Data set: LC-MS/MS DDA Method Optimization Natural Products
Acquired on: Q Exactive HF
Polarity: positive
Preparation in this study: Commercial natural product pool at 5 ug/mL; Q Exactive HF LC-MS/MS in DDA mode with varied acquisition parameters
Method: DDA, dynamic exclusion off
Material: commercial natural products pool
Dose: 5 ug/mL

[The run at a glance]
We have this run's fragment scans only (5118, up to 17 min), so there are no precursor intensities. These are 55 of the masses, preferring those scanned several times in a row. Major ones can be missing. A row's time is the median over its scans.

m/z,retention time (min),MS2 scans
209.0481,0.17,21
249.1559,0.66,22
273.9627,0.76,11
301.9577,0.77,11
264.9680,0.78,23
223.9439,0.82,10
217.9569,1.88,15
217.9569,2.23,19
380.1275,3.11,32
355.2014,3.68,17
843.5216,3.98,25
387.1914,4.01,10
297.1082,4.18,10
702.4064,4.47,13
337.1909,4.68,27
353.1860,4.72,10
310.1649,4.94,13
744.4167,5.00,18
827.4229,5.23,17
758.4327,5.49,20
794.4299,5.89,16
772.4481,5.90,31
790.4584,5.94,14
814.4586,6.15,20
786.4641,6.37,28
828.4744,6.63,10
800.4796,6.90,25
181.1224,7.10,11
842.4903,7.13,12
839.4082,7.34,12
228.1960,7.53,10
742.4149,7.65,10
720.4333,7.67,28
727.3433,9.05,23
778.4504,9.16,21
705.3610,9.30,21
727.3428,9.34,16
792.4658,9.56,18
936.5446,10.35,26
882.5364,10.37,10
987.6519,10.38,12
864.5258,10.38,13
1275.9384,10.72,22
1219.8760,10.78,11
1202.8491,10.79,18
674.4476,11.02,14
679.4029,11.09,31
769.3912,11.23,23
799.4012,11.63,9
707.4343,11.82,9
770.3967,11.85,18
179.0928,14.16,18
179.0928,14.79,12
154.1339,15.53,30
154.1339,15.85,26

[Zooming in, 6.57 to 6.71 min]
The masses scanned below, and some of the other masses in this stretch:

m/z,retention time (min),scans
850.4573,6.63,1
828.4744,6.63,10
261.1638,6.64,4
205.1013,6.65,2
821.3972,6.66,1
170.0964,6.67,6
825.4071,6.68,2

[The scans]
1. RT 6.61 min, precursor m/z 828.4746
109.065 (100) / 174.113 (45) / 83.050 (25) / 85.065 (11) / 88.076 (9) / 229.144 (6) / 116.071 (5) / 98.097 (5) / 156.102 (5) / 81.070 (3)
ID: [M+H]+ of josamycin (C42H69NO15); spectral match. COC1C(OC(C)=O)CC(=O)OC(C)CC=CC=CC(O)C(C)CC(CC=O)C1OC1OC(C)C(OC2CC(C)(O)C(OC(=O)CC(C)C)C(C)O2)C(N(C)C)C1O.
Annotated peaks: 229.144 = C12H21O4+ (*C1CC(C)(O)C(OC(=O)CC(C)C)C(C)O1) | 174.113 = C8H16NO3+ | 156.102 = C8H14NO2+ | 116.071 = C5H10NO2+ | 109.065 = C7H9O+ | 98.097 = C6H12N+ | 88.076 = C4H10NO+ | 85.065 = C5H9O+ (*C(=O)CC(C)C) | 83.050 = C5H7O+ | 81.070 = C6H9+

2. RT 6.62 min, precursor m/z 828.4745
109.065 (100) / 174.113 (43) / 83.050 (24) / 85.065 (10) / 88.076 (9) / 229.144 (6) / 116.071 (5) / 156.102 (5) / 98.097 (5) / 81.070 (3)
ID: [M+H]+ of josamycin (C42H69NO15); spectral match. COC1C(OC(C)=O)CC(=O)OC(C)CC=CC=CC(O)C(C)CC(CC=O)C1OC1OC(C)C(OC2CC(C)(O)C(OC(=O)CC(C)C)C(C)O2)C(N(C)C)C1O.
Annotated peaks: 229.144 = C12H21O4+ (*C1CC(C)(O)C(OC(=O)CC(C)C)C(C)O1) | 174.113 = C8H16NO3+ | 156.102 = C8H14NO2+ | 116.071 = C5H10NO2+ | 109.065 = C7H9O+ | 98.097 = C6H12N+ | 88.076 = C4H10NO+ | 85.065 = C5H9O+ (*C(=O)CC(C)C) | 83.050 = C5H7O+ | 81.070 = C6H9+

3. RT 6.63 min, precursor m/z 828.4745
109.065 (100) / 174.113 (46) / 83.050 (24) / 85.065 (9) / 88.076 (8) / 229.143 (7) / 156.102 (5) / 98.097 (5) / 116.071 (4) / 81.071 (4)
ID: josamycin, C42H69NO15, [M+H]+, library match (level 2). SMILES COC1C(OC(C)=O)CC(=O)OC(C)CC=CC=CC(O)C(C)CC(CC=O)C1OC1OC(C)C(OC2CC(C)(O)C(OC(=O)CC(C)C)C(C)O2)C(N(C)C)C1O.
Annotated peaks: 229.143 = C12H21O4+ (*C1CC(C)(O)C(OC(=O)CC(C)C)C(C)O1) | 174.113 = C8H16NO3+ | 156.102 = C8H14NO2+ | 116.071 = C5H10NO2+ | 109.065 = C7H9O+ | 98.097 = C6H12N+ | 88.076 = C4H10NO+ | 85.065 = C5H9O+ (*C(=O)CC(C)C) | 83.050 = C5H7O+ | 81.071 = C6H9+

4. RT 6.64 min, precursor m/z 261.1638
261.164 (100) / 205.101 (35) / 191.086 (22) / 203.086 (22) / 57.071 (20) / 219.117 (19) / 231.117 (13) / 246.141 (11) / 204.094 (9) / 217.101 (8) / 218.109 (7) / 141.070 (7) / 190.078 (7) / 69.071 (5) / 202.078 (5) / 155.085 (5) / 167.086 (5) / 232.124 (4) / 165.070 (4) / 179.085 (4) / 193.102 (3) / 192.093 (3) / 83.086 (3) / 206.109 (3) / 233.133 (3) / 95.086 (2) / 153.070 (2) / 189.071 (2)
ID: Composition C20H21+; not identified further. Estimated probability 0.99.
Annotated peaks: 261.164 = precursor | 246.141 = C19H18+• | 233.133 = C18H17+ (loss of C2H4) | 232.124 = C18H16+• | 231.117 = C18H15+ (loss of C2H6) | 219.117 = C17H15+ (loss of C3H6) | 218.109 = C17H14+• | 217.101 = C17H13+ (loss of C3H8) | 205.101 = C16H13+ (loss of C4H8) | 204.094 = C16H12+• | 203.086 = C16H11+ (loss of C4H10) | 193.102 = C15H13+ (loss of C5H8) | 191.086 = C15H11+ (loss of C5H10) | 190.078 = C15H10+• | 189.071 = C15H9+ (loss of C5H12) | 179.085 = C14H11+ (loss of C6H10) | 167.086 = C13H11+ (loss of C7H10) | 165.070 = C13H9+ (loss of C7H12) | 155.085 = C12H11+ | 153.070 = C12H9+ | 141.070 = C11H9+ | 95.086 = C7H11+ | 83.086 = C6H11+ | 69.071 = C5H9+ | 57.071 = C4H9+

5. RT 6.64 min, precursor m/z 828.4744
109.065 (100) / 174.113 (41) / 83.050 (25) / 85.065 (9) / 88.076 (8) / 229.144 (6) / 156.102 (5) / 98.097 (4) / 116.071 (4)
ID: Putatively josamycin (C42H69NO15, [M+H]+): COC1C(OC(C)=O)CC(=O)OC(C)CC=CC=CC(O)C(C)CC(CC=O)C1OC1OC(C)C(OC2CC(C)(O)C(OC(=O)CC(C)C)C(C)O2)C(N(C)C)C1O.
Annotated peaks: 229.144 = C12H21O4+ (*C1CC(C)(O)C(OC(=O)CC(C)C)C(C)O1) | 174.113 = C8H16NO3+ | 156.102 = C8H14NO2+ | 116.071 = C5H10NO2+ | 109.065 = C7H9O+ | 98.097 = C6H12N+ | 88.076 = C4H10NO+ | 85.065 = C5H9O+ (*C(=O)CC(C)C) | 83.050 = C5H7O+

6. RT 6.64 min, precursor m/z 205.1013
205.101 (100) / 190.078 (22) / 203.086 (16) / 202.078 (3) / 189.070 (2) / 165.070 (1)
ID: Composition C16H13+; not identified further. Estimated probability 1.00.
Annotated peaks: 205.101 = precursor | 190.078 = C15H10+• | 189.070 = C15H9+ (loss of CH4)

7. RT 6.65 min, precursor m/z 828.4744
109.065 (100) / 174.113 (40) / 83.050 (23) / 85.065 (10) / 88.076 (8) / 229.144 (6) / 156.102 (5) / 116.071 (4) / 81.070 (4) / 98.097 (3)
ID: josamycin, C42H69NO15, [M+H]+, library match (level 2). SMILES O=C(CC(C)C)OC1C(C)OC(OC2C(C)OC(OC3C(CC=O)CC(C)C(O)C=CC=CCC(C)OC(=O)CC(OC(C)=O)C3OC)C(O)C2N(C)C)CC1(C)O.
Annotated peaks: 229.144 = C12H21O4+ (*C1CC(C)(O)C(OC(=O)CC(C)C)C(C)O1) | 174.113 = C8H16NO3+ | 156.102 = C8H14NO2+ | 116.071 = C5H10NO2+ | 109.065 = C7H9O+ | 98.097 = C6H12N+ | 88.076 = C4H10NO+ | 85.065 = C5H9O+ (*C(=O)CC(C)C) | 83.050 = C5H7O+ | 81.070 = C6H9+

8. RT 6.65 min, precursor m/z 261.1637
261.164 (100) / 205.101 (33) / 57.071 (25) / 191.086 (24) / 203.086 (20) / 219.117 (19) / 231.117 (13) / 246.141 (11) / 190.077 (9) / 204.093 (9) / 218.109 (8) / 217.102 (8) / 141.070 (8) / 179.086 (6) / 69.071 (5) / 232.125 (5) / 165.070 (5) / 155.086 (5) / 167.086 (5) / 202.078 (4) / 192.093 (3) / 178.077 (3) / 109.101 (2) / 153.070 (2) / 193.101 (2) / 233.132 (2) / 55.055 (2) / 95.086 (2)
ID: Composition C20H21+; not identified further. Estimated probability 0.99.
Annotated peaks: 261.164 = precursor | 246.141 = C19H18+• | 232.125 = C18H16+• | 231.117 = C18H15+ (loss of C2H6) | 219.117 = C17H15+ (loss of C3H6) | 218.109 = C17H14+• | 217.102 = C17H13+ (loss of C3H8) | 205.101 = C16H13+ (loss of C4H8) | 204.093 = C16H12+• | 203.086 = C16H11+ (loss of C4H10) | 193.101 = C15H13+ (loss of C5H8) | 191.086 = C15H11+ (loss of C5H10) | 190.077 = C15H10+• | 179.086 = C14H11+ (loss of C6H10) | 167.086 = C13H11+ (loss of C7H10) | 165.070 = C13H9+ (loss of C7H12) | 155.086 = C12H11+ | 153.070 = C12H9+ | 141.070 = C11H9+ | 109.101 = C8H13+ | 95.086 = C7H11+ | 69.071 = C5H9+ | 57.071 = C4H9+ | 55.055 = C4H7+

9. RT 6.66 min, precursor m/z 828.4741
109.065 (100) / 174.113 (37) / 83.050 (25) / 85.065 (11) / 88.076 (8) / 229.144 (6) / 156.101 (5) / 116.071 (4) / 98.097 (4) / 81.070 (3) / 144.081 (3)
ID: [M+H]+ of josamycin (C42H69NO15); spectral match. COC1C(OC(C)=O)CC(=O)OC(C)CC=CC=CC(O)C(C)CC(CC=O)C1OC1OC(C)C(OC2CC(C)(O)C(OC(=O)CC(C)C)C(C)O2)C(N(C)C)C1O. Compound class: Organic oxygen compounds / Organooxygen compounds.
Annotated peaks: 229.144 = C12H21O4+ (*C1CC(C)(O)C(OC(=O)CC(C)C)C(C)O1) | 174.113 = C8H16NO3+ | 156.101 = C8H14NO2+ | 116.071 = C5H10NO2+ | 109.065 = C7H9O+ | 98.097 = C6H12N+ | 88.076 = C4H10NO+ | 85.065 = C5H9O+ (*C(=O)CC(C)C) | 83.050 = C5H7O+ | 81.070 = C6H9+

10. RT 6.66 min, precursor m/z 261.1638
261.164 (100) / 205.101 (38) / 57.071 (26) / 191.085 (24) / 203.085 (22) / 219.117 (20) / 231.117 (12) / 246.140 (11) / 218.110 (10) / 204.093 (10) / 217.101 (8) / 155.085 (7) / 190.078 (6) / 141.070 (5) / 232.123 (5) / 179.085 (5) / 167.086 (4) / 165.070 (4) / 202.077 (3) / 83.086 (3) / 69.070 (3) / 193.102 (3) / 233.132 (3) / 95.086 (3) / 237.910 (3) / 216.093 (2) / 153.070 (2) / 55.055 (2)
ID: Composition C20H21+; not identified further. Estimated probability 0.99.
Annotated peaks: 261.164 = precursor | 246.140 = C19H18+• | 233.132 = C18H17+ (loss of C2H4) | 231.117 = C18H15+ (loss of C2H6) | 219.117 = C17H15+ (loss of C3H6) | 218.110 = C17H14+• | 217.101 = C17H13+ (loss of C3H8) | 205.101 = C16H13+ (loss of C4H8) | 204.093 = C16H12+• | 203.085 = C16H11+ (loss of C4H10) | 193.102 = C15H13+ (loss of C5H8) | 191.085 = C15H11+ (loss of C5H10) | 190.078 = C15H10+• | 179.085 = C14H11+ (loss of C6H10) | 167.086 = C13H11+ (loss of C7H10) | 165.070 = C13H9+ (loss of C7H12) | 155.085 = C12H11+ | 153.070 = C12H9+ | 141.070 = C11H9+ | 95.086 = C7H11+ | 83.086 = C6H11+ | 69.070 = C5H9+ | 57.071 = C4H9+ | 55.055 = C4H7+

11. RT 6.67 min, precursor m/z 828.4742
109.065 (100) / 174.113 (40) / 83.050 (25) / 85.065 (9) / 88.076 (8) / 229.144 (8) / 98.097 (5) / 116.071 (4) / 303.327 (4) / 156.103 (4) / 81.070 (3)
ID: josamycin, C42H69NO15, [M+H]+, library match (level 2). SMILES COC1C(OC(C)=O)CC(=O)OC(C)CC=CC=CC(O)C(C)CC(CC=O)C1OC1OC(C)C(OC2CC(C)(O)C(OC(=O)CC(C)C)C(C)O2)C(N(C)C)C1O.
Annotated peaks: 229.144 = C12H21O4+ (*C1CC(C)(O)C(OC(=O)CC(C)C)C(C)O1) | 174.113 = C8H16NO3+ | 156.103 = C8H14NO2+ | 116.071 = C5H10NO2+ | 109.065 = C7H9O+ | 98.097 = C6H12N+ | 88.076 = C4H10NO+ | 85.065 = C5H9O+ (*C(=O)CC(C)C) | 83.050 = C5H7O+ | 81.070 = C6H9+

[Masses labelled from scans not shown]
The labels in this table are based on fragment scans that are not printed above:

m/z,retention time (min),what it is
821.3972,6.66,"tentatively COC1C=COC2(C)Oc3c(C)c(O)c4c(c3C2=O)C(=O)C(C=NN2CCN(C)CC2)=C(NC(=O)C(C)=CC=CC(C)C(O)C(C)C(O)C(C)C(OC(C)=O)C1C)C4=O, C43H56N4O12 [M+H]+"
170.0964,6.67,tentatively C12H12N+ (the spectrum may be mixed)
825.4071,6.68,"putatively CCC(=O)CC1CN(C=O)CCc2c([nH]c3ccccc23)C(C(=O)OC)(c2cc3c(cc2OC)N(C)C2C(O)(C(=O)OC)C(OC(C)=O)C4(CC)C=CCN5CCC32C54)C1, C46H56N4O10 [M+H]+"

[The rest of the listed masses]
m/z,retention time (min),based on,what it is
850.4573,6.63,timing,probably [M+Na]+ of the molecule that gives 828.4744 (putatively josamycin)
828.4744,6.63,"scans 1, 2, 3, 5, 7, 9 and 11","putatively josamycin, C42H69NO15 [M+H]+"
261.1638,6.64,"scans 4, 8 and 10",C20H21+
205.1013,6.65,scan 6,C16H13+

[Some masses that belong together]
- At 6.63 min, 2 masses probably come from one molecule, putatively josamycin (C42H69NO15): 828.4744 [M+H]+ and 850.4573 [M+Na]+.